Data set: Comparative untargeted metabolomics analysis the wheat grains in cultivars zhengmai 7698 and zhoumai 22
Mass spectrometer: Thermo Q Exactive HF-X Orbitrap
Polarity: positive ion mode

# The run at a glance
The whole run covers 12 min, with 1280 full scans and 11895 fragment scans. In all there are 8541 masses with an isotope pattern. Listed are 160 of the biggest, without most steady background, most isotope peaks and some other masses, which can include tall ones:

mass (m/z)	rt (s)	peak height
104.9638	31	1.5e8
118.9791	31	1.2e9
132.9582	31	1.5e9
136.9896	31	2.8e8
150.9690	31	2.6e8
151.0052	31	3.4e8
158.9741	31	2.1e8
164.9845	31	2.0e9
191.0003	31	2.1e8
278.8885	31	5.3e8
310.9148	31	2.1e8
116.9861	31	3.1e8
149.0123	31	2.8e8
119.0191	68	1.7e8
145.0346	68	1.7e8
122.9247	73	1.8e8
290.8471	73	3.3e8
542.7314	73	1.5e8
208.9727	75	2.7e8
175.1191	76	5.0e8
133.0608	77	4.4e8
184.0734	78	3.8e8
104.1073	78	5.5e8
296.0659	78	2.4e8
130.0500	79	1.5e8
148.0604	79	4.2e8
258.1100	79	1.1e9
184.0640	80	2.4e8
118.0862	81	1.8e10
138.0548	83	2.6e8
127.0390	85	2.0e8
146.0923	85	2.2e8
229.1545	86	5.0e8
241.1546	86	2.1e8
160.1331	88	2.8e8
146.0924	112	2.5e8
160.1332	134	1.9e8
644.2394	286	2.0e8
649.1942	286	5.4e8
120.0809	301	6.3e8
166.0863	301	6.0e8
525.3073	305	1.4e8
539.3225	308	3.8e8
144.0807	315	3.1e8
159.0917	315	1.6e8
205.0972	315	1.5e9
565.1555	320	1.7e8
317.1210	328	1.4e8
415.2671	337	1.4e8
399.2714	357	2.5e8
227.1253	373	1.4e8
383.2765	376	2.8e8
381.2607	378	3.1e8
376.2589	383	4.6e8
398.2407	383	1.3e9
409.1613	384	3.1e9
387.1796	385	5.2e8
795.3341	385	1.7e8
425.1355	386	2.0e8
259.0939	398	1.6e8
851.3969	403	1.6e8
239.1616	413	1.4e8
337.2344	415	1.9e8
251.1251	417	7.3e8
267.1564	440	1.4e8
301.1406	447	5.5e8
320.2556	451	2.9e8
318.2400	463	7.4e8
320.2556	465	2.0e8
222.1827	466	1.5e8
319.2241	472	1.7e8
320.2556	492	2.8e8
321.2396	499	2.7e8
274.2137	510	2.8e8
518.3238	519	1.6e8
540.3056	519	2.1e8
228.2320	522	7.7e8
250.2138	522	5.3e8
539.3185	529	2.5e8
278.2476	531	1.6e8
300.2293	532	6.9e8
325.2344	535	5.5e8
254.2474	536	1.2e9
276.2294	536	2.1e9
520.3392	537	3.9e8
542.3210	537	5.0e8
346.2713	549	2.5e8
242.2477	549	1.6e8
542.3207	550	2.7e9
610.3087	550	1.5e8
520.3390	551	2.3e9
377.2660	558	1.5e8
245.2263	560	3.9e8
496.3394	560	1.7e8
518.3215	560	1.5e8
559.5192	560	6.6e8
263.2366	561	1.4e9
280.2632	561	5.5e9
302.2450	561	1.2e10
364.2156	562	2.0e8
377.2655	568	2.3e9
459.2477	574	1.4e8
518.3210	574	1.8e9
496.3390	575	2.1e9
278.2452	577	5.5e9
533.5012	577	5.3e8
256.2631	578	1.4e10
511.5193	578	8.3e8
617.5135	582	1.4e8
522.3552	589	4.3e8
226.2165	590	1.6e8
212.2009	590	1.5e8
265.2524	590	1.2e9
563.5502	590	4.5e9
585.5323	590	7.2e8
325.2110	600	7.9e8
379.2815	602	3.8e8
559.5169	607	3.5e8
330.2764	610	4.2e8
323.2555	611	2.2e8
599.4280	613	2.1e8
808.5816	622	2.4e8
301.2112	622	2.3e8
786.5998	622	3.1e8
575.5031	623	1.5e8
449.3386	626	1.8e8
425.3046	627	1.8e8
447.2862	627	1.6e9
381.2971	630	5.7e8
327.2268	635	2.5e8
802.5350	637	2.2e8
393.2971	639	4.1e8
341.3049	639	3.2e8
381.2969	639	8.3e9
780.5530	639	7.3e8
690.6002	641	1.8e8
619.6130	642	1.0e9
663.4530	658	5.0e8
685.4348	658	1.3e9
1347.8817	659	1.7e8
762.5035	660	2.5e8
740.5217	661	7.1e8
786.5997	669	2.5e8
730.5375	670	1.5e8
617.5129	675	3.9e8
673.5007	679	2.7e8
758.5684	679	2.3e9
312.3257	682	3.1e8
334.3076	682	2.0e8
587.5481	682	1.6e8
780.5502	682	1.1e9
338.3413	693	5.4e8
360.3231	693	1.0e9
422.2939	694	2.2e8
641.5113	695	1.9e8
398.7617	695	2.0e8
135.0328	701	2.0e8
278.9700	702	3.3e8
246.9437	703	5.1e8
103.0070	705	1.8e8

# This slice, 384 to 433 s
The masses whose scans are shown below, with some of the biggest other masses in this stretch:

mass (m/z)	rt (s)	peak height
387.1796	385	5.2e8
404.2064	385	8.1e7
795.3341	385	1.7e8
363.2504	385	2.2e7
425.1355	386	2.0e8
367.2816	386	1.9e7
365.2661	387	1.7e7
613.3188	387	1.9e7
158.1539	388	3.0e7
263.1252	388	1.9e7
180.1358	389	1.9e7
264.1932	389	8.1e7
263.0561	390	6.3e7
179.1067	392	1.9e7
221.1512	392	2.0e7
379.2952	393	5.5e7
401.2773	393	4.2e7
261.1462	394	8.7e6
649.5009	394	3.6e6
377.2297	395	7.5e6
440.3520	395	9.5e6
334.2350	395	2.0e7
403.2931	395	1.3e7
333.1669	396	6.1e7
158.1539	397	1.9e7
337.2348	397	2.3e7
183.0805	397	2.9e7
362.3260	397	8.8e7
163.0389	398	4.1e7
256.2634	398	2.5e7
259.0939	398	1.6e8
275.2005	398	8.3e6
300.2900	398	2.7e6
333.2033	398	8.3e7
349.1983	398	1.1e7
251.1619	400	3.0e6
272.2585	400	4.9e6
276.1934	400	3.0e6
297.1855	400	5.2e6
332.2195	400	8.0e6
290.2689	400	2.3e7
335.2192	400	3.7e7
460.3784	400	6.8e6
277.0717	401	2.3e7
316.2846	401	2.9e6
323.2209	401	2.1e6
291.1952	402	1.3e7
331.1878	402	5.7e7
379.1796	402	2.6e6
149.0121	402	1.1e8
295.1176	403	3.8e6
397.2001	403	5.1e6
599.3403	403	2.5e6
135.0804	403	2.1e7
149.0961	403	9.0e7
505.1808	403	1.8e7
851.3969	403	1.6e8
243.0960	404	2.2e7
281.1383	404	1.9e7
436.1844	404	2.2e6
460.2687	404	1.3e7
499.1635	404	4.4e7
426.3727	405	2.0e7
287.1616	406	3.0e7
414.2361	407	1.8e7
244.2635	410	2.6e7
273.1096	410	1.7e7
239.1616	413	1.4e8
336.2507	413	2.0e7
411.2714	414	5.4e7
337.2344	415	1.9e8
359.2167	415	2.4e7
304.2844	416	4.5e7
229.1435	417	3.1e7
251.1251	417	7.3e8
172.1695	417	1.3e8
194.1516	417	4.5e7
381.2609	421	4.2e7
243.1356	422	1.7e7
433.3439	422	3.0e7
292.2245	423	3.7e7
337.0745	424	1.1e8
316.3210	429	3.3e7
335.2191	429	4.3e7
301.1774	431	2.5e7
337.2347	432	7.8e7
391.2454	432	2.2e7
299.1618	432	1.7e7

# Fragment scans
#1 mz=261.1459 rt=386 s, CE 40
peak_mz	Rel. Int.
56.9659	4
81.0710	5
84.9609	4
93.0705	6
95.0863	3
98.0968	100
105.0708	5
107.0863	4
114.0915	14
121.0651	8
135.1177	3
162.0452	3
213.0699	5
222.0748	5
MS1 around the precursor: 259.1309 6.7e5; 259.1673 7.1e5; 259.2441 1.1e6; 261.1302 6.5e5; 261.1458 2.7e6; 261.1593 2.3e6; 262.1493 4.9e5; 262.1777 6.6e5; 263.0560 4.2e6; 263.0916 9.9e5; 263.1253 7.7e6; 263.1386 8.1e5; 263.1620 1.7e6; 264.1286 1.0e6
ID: By mass alone: 121.0651 C8H9O+, 114.0915 C6H12NO+, 105.0708 C8H9+, 98.0968 C6H12N+, 93.0705 C7H9+. No formula scored well. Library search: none. The spectrum may be mixed.

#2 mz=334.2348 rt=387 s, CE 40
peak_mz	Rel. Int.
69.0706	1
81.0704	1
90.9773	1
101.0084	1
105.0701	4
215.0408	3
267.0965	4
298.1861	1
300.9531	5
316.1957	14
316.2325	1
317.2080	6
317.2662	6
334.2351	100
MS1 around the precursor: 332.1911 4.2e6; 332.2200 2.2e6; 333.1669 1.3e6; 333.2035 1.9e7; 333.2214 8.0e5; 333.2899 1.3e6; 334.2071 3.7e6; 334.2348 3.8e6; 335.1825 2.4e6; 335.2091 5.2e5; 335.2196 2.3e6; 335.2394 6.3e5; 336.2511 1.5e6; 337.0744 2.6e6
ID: Neutral losses: NH3 to 317.2080. By mass alone: 105.0701 C8H9+, 81.0704 C6H9+, 69.0706 C5H9+. No formula scored well. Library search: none.

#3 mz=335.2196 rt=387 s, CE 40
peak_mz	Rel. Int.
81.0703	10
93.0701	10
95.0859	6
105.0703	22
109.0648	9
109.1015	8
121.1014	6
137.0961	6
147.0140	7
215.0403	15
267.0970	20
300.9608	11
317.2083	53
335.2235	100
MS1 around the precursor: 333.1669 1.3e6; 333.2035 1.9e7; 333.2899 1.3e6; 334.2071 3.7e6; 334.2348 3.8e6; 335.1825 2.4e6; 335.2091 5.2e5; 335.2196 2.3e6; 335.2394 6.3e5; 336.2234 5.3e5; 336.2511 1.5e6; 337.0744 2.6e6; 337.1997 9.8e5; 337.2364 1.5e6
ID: By mass alone: 121.1014 C9H13+, 109.1015 C8H13+, 105.0703 C8H9+, 95.0859 C7H11+, 93.0701 C7H9+, 81.0703 C6H9+. No formula scored well. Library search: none. The spectrum may be mixed.

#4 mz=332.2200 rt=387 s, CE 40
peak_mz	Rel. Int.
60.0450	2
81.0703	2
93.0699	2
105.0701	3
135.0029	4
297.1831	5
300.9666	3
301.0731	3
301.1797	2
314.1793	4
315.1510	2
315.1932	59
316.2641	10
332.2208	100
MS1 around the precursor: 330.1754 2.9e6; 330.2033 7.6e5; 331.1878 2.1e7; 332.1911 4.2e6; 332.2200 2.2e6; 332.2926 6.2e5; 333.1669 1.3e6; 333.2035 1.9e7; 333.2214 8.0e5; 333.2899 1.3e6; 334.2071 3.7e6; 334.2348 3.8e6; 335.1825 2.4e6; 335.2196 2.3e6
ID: Neutral losses: NH3 to 315.1932. By mass alone: 105.0701 C8H9+. Ranked ion formulas (unconfirmed): C18H31NNaO3+, score 0.12. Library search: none. The spectrum may be mixed.

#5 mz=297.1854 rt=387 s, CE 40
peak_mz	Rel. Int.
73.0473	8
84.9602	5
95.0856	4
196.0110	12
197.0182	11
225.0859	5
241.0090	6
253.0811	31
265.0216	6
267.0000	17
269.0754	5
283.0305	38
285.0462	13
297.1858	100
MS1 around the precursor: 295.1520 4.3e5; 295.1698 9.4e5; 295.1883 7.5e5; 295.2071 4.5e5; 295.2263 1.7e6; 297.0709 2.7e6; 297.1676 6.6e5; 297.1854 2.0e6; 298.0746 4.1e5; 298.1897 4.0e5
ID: Tentative composition C20H25O2+. The call may need more than this one scan. The spectrum may be mixed.

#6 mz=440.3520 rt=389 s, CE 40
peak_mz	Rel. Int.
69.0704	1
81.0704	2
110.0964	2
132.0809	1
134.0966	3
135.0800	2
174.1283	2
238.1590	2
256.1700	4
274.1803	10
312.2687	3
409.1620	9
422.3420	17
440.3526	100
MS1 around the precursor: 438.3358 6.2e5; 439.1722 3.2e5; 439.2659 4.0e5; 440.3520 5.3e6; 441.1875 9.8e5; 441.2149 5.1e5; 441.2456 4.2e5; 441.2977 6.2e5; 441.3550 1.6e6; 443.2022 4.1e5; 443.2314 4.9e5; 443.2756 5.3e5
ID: Composition C29H46NO2+; not identified further. This ion alone may not settle the call.
Peak formulas, by exact mass: 440.3526: C29H46NO2+ precursor; 422.3420: C29H44NO+ loss of H2O; 312.2687: C22H34N+; 274.1803: C17H24NO2+; 256.1700: C17H22NO+; 238.1590: C17H20N+; 174.1283: C12H16N+; 135.0800: C9H11O+; 134.0966: C9H12N+; 132.0809: C9H10N+; 110.0964: C7H12N+; 81.0704: C6H9+; 69.0704: C5H9+

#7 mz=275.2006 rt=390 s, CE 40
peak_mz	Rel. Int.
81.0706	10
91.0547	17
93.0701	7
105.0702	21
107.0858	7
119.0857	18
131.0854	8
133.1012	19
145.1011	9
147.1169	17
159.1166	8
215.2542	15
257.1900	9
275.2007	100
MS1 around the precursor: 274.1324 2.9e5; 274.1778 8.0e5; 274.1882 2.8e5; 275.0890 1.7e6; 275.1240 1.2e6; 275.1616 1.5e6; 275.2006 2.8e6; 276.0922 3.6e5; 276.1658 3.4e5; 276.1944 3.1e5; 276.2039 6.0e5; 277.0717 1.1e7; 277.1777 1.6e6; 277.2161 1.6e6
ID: Composition C18H27O2+; not identified further. Likely class: Fatty Acyls.
Peak formulas, by exact mass: 275.2007: C18H27O2+ precursor; 257.1900: C18H25O+ loss of H2O; 159.1166: C12H15+; 147.1169: C11H15+; 145.1011: C11H13+; 133.1012: C10H13+; 131.0854: C10H11+; 119.0857: C9H11+; 107.0858: C8H11+; 105.0702: C8H9+; 93.0701: C7H9+; 91.0547: C7H7+; 81.0706: C6H9+

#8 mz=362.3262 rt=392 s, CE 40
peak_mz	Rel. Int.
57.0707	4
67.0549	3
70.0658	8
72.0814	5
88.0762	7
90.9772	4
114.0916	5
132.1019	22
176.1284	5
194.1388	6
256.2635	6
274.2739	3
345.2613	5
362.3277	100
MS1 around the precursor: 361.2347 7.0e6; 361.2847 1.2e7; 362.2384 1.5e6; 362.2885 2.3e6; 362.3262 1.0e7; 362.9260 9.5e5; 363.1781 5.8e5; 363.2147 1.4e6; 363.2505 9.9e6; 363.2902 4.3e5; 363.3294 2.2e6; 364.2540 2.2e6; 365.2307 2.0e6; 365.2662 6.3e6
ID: Ion C20H44NO4+, likely [M]+ of C20H44NO4; structure open. Likely class: Organooxygen compounds.
Peak formulas, by exact mass: 362.3277: C20H44NO4+ precursor; 274.2739: C16H36NO2+ loss of C4H8O2; 256.2635: C16H34NO+; 194.1388: C8H20NO4+; 176.1284: C8H18NO3+; 132.1019: C6H14NO2+; 114.0916: C6H12NO+; 88.0762: C4H10NO+; 72.0814: C4H10N+; 70.0658: C4H8N+; 67.0549: C5H7+; 57.0707: C4H9+
Structure candidates for C20H44NO4 [M]+, most likely first: CCCCCCCCCCCC[N+](CCO)(CCO)CCOCCO (in silico), p=0.19; none of these, p=0.81

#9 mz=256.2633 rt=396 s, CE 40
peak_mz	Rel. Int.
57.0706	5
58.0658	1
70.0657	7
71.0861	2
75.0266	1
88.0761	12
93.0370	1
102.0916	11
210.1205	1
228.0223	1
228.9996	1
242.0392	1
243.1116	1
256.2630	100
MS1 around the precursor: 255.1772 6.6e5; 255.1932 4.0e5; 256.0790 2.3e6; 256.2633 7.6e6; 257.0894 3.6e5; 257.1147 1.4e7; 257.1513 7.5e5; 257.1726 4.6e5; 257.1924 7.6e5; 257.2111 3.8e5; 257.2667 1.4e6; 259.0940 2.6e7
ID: Composition C16H34NO+; not identified further. Likely class: Organonitrogen compounds.
Peak formulas, by exact mass: 256.2630: C16H34NO+ precursor; 102.0916: C5H12NO+; 88.0761: C4H10NO+; 71.0861: C5H11+; 70.0657: C4H8N+; 58.0658: C3H8N+; 57.0706: C4H9+

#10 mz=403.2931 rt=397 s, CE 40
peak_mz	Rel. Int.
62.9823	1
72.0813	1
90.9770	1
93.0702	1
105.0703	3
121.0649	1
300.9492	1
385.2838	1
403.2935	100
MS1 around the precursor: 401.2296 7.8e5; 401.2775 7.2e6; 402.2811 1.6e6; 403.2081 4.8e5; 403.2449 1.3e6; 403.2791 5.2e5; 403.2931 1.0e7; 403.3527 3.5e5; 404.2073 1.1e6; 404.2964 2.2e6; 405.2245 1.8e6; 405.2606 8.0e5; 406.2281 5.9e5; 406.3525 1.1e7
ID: Ion C22H40N2NaO3+, likely [M+Na]+ of C22H40N2O3; structure open.
Peak formulas, by exact mass: 403.2935: C22H40N2NaO3+ precursor; 385.2838: C22H38N2NaO2+ loss of H2O; 121.0649: C8H9O+; 105.0703: C8H9+; 93.0702: C7H9+; 72.0813: C4H10N+
Structure candidates for C22H40N2O3 [M+Na]+, most likely first: COCCNC(=O)CCC12CCC(C)(O)CC1C(C)(C)CC2NC1CCC1, p=0.07; CC12CCC(O)CC1CCC1C2CCC2(C)C(CNOCCN)CCC12O, p=0.06; none of these, p=0.87

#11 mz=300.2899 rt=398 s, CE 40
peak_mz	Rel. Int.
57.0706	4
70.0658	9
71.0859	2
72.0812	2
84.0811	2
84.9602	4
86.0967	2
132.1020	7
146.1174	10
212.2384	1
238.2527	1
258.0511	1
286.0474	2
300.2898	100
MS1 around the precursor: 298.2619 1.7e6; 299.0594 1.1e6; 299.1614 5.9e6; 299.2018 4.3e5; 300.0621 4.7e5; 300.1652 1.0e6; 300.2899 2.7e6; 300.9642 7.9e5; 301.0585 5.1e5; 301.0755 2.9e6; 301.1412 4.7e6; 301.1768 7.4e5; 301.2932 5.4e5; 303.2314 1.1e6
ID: Composition C18H38NO2+; not identified further. Possibly formed in the source.
Peak formulas, by exact mass: 300.2898: C18H38NO2+ precursor; 238.2527: C16H32N+ loss of C2H6O2; 212.2384: C14H30N+ loss of C4H8O2; 146.1174: C7H16NO2+; 132.1020: C6H14NO2+; 86.0967: C5H12N+; 84.0811: C5H10N+; 72.0812: C4H10N+; 71.0859: C5H11+; 70.0658: C4H8N+; 57.0706: C4H9+

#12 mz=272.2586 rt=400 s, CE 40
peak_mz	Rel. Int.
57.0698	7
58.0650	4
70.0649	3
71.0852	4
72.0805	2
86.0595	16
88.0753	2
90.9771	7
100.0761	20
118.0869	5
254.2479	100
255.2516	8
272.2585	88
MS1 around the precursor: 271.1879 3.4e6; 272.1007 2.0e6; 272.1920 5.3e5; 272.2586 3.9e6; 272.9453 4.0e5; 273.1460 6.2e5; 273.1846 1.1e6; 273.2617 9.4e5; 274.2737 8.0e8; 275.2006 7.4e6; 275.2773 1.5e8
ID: Ion C16H34NO2+, likely [M+H]+ of C16H33NO2; structure open.
Peak formulas, by exact mass: 272.2585: C16H34NO2+ precursor; 254.2479: C16H32NO+ loss of H2O; 118.0869: C5H12NO2+; 100.0761: C5H10NO+; 86.0595: C4H8NO+; 58.0650: C3H8N+; 57.0698: C4H9+
Structure candidates for C16H33NO2 [M+H]+, most likely first: CCCCCCCCCCCCN1CCOC(O)C1 (in silico), p=0.11; none of these, p=0.89

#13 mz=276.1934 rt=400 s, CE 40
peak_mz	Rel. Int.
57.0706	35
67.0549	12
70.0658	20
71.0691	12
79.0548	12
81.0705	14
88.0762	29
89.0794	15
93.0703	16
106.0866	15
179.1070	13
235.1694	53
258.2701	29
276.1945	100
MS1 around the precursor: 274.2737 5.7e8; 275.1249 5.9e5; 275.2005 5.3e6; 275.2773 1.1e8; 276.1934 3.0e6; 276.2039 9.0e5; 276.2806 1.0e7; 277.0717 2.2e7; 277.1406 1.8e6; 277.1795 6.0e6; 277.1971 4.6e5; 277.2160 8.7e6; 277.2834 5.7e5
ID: By mass alone: 106.0866 C4H12NO2+, 93.0703 C7H9+, 88.0762 C4H10NO+, 81.0705 C6H9+, 79.0548 C6H7+, 70.0658 C4H8N+, 67.0549 C5H7+, 57.0706 C4H9+. Commonly read as 70.0658 (proline immonium), though other structures fit. No formula scored well. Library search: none. The spectrum may be mixed.

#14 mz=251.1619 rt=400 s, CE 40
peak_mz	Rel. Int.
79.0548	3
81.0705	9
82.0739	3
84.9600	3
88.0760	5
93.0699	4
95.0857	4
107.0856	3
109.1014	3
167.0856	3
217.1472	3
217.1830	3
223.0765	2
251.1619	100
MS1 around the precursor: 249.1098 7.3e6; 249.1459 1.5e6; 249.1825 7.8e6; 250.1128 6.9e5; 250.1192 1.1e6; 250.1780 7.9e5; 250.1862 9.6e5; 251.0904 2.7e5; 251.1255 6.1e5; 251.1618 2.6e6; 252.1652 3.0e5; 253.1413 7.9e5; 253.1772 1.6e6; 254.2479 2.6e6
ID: Tentative composition C13H24NaO3+. The call may need more than this one scan.

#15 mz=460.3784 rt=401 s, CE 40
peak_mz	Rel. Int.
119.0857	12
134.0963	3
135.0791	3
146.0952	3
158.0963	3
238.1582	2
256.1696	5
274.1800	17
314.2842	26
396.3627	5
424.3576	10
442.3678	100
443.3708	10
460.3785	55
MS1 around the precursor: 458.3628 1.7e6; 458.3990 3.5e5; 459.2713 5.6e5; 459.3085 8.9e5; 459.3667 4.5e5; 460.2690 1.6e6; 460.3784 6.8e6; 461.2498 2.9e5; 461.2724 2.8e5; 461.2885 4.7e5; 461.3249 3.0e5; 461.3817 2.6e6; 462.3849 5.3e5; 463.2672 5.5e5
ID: Ion C29H50NO3+, likely [M+H]+ of C29H49NO3; structure open.
Peak formulas, by exact mass: 460.3785: C29H50NO3+ precursor; 442.3678: C29H48NO2+ loss of H2O; 424.3576: C29H46NO+ loss of 2 H2O; 396.3627: C28H46N+ loss of CH2O2 + H2O; 314.2842: C22H36N+; 274.1800: C17H24NO2+; 119.0857: C9H11+

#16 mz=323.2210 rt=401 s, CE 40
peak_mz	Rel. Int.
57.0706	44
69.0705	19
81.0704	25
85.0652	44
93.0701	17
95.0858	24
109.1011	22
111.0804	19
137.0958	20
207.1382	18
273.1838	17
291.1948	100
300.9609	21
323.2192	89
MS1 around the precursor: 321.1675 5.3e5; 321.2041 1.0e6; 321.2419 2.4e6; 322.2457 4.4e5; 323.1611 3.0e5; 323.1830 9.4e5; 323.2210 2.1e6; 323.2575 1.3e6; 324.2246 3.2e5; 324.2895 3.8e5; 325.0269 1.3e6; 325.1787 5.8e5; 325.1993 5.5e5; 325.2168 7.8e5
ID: Neutral losses: CH4O to 291.1948. Ranked ion formulas (unconfirmed): C19H31O4+, score 0.66. Top candidate: [M+H]+ of C19H30O4. Under C19H31O4+: assigned ions: 291.1948 C18H27O3+, 207.1382 C13H19O2+, 137.0958 C9H13O+, 111.0804 C7H11O+, 109.1011 C8H13+, 95.0858 C7H11+, 93.0701 C7H9+, 85.0652 C5H9O+, 81.0704 C6H9+, 69.0705 C5H9+, 57.0706 C4H9+. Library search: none. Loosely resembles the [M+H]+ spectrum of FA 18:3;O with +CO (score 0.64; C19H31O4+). The spectrum may be mixed.

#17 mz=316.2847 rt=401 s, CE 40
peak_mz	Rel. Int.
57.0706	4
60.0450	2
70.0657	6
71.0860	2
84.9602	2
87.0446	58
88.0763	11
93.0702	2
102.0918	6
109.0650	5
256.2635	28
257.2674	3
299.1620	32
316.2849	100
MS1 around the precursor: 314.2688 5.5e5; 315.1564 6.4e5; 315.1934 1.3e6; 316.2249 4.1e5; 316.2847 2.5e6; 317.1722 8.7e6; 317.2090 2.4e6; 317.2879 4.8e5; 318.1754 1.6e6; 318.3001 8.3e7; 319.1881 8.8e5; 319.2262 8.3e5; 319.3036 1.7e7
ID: Composition C18H38NO3+; not identified further.
Peak formulas, by exact mass: 316.2849: C18H38NO3+ precursor; 256.2635: C16H34NO+ loss of C2H4O2; 109.0650: C7H9O+; 102.0918: C5H12NO+; 88.0763: C4H10NO+; 87.0446: C4H7O2+; 70.0657: C4H8N+; 57.0706: C4H9+
Structure candidates for C18H37NO3 [M+H]+, most likely first: 2-[dodecyl(2-hydroxyethyl)amino]ethyl acetate, CCCCCCCCCCCCN(CCO)CCOC(C)=O, p=0.28; none of these, p=0.72

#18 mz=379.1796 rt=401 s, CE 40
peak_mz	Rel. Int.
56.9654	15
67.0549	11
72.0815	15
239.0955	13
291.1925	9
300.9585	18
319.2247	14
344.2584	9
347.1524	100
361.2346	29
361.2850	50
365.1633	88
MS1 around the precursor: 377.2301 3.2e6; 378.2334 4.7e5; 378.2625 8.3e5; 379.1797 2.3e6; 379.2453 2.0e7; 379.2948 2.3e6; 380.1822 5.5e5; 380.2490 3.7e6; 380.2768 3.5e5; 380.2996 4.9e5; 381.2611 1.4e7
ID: By mass alone: 72.0815 C4H10N+, 67.0549 C5H7+. No formula scored well. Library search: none. The spectrum may be mixed.

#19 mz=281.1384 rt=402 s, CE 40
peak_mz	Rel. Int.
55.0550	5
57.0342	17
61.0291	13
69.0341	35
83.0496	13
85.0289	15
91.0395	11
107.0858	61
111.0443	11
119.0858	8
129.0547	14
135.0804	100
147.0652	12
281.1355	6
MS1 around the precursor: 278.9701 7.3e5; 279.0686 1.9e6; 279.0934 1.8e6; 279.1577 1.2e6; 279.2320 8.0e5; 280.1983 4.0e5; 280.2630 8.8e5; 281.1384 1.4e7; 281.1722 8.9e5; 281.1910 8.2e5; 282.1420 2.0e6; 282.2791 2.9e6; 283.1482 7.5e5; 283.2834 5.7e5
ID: Composition C15H21O5+; not identified further.
Peak formulas, by exact mass: 147.0652: C6H11O4+; 135.0804: C9H11O+; 129.0547: C6H9O3+; 119.0858: C9H11+; 111.0443: C6H7O2+; 107.0858: C8H11+; 91.0395: C3H7O3+; 85.0289: C4H5O2+; 83.0496: C5H7O+; 69.0341: C4H5O+; 61.0291: C2H5O2+; 57.0342: C3H5O+; 55.0550: C4H7+
Structure candidates for C15H22O6 [M+H-H2O]+, most likely first: Cc1ccc(C2OC(CO)C(O)C(C(O)CO)O2)cc1C, p=0.27; Cc1ccc(C2OCC(O)C(C(O)C(O)CO)O2)cc1C, p=0.09; Cc1ccc(C2OCC(O)C(C(O)C(O)CO)O2)c(C)c1, p=0.07; none of these, p=0.57

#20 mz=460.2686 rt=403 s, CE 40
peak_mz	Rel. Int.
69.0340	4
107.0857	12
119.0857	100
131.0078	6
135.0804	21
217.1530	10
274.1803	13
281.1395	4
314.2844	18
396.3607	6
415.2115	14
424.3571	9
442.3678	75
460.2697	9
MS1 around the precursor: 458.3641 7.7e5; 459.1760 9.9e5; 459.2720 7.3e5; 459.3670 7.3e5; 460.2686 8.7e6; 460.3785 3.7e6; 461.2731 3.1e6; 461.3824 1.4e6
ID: Neutral losses: C2H7N to 415.2115. By mass alone: 119.0857 C9H11+, 107.0857 C8H11+. No formula scored well. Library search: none.

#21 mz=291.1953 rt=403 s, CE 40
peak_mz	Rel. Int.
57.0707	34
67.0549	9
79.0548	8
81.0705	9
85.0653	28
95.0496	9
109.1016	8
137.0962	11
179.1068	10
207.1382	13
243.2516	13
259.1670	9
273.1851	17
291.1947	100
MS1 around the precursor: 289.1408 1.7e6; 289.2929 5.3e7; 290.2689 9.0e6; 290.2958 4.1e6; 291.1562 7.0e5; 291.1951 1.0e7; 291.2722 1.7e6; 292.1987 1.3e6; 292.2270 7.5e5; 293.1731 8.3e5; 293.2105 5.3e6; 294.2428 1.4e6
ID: Composition C18H27O3+; not identified further.
Peak formulas, by exact mass: 291.1947: C18H27O3+ precursor; 273.1851: C18H25O2+ loss of H2O; 207.1382: C13H19O2+ loss of C5H8O; 179.1068: C11H15O2+; 137.0962: C9H13O+; 109.1016: C8H13+; 95.0496: C6H7O+; 85.0653: C5H9O+; 81.0705: C6H9+; 79.0548: C6H7+; 67.0549: C5H7+; 57.0707: C4H9+

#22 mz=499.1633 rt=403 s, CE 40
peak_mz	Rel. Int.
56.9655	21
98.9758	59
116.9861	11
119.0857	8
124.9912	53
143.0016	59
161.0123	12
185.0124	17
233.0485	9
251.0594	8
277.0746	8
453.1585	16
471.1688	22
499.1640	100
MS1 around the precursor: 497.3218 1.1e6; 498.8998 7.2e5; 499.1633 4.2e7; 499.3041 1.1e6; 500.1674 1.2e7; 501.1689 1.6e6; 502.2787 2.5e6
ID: Neutral losses: CO to 471.1688, CH2O2 to 453.1585. By mass alone: 119.0857 C9H11+. No formula scored well. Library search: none.

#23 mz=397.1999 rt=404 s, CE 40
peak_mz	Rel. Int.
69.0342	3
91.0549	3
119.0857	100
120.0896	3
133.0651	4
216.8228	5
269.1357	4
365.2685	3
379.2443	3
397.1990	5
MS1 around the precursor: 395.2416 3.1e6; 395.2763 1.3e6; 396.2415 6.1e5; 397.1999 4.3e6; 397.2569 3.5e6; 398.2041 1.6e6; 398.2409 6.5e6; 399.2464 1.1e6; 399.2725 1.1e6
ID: Composition C24H29O5+; not identified further.
Peak formulas, by exact mass: 397.1990: C24H29O5+ precursor; 119.0857: C9H11+
Structure candidates for C24H30O6 [M+H-H2O]+, most likely first: Dimethyldibenzylidene sorbitol, Cc1ccc(C2OC3COC(c4ccc(C)c(C)c4)OC3C(C(O)CO)O2)cc1C, p=0.21; Cc1ccc(C)c(C2OC3COC(c4cc(C)ccc4C)OC3C(C(O)CO)O2)c1, p=0.07; none of these, p=0.72

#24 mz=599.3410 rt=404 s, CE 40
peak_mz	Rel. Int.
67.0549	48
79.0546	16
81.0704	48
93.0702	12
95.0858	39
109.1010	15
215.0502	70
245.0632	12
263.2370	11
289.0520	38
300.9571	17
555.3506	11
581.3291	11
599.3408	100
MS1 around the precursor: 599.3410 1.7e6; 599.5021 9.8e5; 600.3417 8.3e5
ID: Neutral losses: CO2 to 555.3506. By mass alone: 109.1010 C8H13+, 95.0858 C7H11+, 93.0702 C7H9+, 81.0704 C6H9+, 79.0546 C6H7+, 67.0549 C5H7+. No formula scored well. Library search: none.

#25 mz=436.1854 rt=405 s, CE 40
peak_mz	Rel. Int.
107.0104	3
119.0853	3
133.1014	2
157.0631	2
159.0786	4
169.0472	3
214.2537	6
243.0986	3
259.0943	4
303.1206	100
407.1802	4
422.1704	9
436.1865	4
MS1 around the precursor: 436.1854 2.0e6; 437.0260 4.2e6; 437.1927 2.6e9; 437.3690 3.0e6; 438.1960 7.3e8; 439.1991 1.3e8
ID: No formula scored well. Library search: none.

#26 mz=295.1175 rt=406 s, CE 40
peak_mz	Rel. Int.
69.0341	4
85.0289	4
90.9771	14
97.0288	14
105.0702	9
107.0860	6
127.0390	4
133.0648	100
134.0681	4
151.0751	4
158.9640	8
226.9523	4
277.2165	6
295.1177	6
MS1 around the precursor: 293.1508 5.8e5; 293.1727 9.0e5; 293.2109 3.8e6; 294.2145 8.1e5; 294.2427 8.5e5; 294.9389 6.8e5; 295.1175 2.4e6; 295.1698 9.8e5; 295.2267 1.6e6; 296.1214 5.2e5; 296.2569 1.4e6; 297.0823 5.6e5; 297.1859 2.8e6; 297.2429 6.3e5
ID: Composition C15H19O6+; not identified further.
Peak formulas, by exact mass: 295.1177: C15H19O6+ precursor; 151.0751: C9H11O2+; 133.0648: C9H9O+; 127.0390: C6H7O3+; 107.0860: C8H11+; 105.0702: C8H9+; 97.0288: C5H5O2+

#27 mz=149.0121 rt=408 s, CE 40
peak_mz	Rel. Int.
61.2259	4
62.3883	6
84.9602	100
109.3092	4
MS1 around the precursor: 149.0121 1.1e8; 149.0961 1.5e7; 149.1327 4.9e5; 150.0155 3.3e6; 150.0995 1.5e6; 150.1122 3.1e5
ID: Probably not a sample metabolite as such: calcium adduct ion, CaC3H9O4+. This scan alone may not settle the call.

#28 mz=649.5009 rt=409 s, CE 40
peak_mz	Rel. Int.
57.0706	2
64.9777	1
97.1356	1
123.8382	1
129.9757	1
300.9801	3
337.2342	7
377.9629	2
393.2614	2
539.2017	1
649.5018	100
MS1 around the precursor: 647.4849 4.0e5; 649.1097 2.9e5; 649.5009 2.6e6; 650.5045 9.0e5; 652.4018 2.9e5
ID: Tentative composition C37H70NaO7+.
Peak formulas, by exact mass: 649.5018: C37H70NaO7+ precursor; 393.2614: C21H38NaO5+; 337.2342: C18H34NaO4+; 57.0706: C4H9+

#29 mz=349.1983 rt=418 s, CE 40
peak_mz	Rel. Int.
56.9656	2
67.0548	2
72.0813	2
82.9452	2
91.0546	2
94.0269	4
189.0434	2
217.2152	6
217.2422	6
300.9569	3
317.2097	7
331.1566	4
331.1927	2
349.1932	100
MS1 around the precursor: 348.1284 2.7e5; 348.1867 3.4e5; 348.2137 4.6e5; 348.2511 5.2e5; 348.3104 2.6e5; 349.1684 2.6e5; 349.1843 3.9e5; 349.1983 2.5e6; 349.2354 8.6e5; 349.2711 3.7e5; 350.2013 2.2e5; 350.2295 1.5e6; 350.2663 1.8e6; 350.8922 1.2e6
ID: By mass alone: 91.0546 C7H7+, 72.0813 C4H10N+, 67.0548 C5H7+. Commonly read as 91.0546 (benzyl or tropylium), though other structures fit. No formula scored well. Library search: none.

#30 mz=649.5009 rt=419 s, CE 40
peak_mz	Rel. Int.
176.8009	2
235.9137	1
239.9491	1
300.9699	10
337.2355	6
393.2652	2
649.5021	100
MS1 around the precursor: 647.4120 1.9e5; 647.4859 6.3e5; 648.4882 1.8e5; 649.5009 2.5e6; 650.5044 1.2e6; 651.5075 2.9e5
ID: Composition C37H70NaO7+; not identified further. This scan alone may not settle the call.

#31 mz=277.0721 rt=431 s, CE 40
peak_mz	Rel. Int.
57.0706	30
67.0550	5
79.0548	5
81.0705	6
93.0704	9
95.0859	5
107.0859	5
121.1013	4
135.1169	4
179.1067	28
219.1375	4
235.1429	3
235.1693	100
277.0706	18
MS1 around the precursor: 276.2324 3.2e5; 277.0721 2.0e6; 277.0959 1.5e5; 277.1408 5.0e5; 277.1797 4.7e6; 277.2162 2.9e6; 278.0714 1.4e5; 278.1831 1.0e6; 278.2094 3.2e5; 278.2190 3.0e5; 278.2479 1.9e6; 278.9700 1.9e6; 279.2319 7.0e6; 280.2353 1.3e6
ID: Tentative composition C14H13O6+. The call may need more than this one scan. The spectrum may be mixed.

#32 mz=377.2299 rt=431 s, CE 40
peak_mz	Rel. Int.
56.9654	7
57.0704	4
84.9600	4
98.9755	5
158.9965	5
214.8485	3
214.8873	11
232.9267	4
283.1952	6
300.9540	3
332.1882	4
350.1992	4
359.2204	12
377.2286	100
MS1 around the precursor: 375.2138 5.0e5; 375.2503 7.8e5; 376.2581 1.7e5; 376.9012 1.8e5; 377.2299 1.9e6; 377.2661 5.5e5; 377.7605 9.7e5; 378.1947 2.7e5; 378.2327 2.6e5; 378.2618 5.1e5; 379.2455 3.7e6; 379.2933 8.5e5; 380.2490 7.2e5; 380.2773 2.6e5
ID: Tentative composition C20H34NaO5+.

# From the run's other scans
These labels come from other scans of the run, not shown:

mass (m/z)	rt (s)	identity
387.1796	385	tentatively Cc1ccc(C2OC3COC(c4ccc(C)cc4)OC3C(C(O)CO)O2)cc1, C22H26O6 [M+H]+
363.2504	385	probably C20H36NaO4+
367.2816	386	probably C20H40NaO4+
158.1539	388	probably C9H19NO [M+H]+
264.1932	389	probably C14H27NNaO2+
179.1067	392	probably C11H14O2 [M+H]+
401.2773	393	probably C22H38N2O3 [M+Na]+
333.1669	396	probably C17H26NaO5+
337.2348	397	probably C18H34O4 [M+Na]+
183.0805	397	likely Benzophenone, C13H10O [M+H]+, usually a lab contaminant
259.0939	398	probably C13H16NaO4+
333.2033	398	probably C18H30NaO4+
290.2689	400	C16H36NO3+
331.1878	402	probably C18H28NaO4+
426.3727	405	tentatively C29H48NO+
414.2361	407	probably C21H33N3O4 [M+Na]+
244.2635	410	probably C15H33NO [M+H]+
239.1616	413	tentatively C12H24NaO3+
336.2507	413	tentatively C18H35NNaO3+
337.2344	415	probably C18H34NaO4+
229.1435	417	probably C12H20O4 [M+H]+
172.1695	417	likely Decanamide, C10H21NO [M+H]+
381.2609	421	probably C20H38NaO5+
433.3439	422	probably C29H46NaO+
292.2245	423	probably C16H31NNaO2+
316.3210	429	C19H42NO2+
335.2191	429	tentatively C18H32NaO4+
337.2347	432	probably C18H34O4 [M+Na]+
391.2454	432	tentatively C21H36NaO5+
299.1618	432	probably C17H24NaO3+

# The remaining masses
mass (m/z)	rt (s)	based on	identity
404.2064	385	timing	probably [M+NH4]+ of the molecule that gives 387.1796 (C22H26O6)
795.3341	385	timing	probably [2M+Na]+ of the molecule that gives 387.1796 (C22H26O6)
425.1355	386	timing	probably [M+K]+ of the molecule that gives 387.1796 (C22H26O6)
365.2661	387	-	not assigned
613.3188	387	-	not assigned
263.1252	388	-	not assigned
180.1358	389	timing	probably [M+Na]+ of the molecule that gives 158.1539 (C9H19NO)
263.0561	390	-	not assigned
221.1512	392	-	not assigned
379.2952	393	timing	probably [M+H]+ of the molecule that gives 401.2773 (C22H38N2O3)
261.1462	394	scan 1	not assigned
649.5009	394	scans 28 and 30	tentatively C37H70NaO7+
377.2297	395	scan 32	tentatively C20H34NaO5+
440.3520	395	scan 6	probably C29H46NO2+
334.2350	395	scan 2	not assigned
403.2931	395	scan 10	probably C22H40N2O3 [M+Na]+
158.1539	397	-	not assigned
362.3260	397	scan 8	probably C20H44NO4 [M]+
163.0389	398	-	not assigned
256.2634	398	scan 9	C16H34NO+
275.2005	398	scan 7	C18H27O2+
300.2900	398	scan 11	C18H38NO2+
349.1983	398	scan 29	not assigned
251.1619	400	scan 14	tentatively C13H24NaO3+
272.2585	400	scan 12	probably C16H33NO2 [M+H]+
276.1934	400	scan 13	not assigned
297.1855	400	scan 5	tentatively C20H25O2+ (the spectrum may be mixed)
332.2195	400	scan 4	not assigned
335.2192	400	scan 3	not assigned
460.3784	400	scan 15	probably C29H49NO3 [M+H]+
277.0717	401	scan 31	tentatively C14H13O6+ (the spectrum may be mixed)
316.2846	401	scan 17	C18H38NO3+
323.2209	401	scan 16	not assigned
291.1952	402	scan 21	C18H27O3+
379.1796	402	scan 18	not assigned
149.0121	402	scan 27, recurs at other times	probably a calcium adduct ion (perhaps background, or a peak's tail)
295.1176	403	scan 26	C15H19O6+
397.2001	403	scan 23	C24H29O5+
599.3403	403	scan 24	not assigned
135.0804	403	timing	probably an in-source fragment of the molecule that gives 281.1383 (C15H21O5+)
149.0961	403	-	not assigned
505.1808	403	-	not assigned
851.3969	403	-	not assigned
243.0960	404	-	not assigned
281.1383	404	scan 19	C15H21O5+
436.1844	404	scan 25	not assigned
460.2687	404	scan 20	not assigned
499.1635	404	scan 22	not assigned
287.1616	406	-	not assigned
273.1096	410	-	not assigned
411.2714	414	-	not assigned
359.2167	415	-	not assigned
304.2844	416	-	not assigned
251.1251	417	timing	probably [M+Na]+ of the molecule that gives 229.1435 (C12H20O4)
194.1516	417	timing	probably [M+Na]+ of the molecule that gives 172.1695 (likely Decanamide)
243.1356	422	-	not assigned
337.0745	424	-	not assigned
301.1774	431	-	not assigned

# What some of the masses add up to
- At 385 s, 4 masses probably come from one molecule, tentatively Cc1ccc(C2OC3COC(c4ccc(C)cc4)OC3C(C(O)CO)O2)cc1 (C22H26O6): 387.1796 [M+H]+, 404.2064 [M+NH4]+, 425.1355 [M+K]+ and 795.3341 [2M+Na]+.
- At 388 s, 2 masses probably come from one molecule, C9H19NO: 158.1539 [M+H]+ and 180.1358 [M+Na]+.
- At 393 s, 2 masses probably come from one molecule, C22H38N2O3: 401.2773 [M+Na]+ and 379.2952 [M+H]+.
- At 417 s, 2 masses probably come from one molecule, C12H20O4: 229.1435 [M+H]+ and 251.1251 [M+Na]+.
- At 417 s, 2 masses probably come from one molecule, likely Decanamide (C10H21NO): 172.1695 [M+H]+ and 194.1516 [M+Na]+.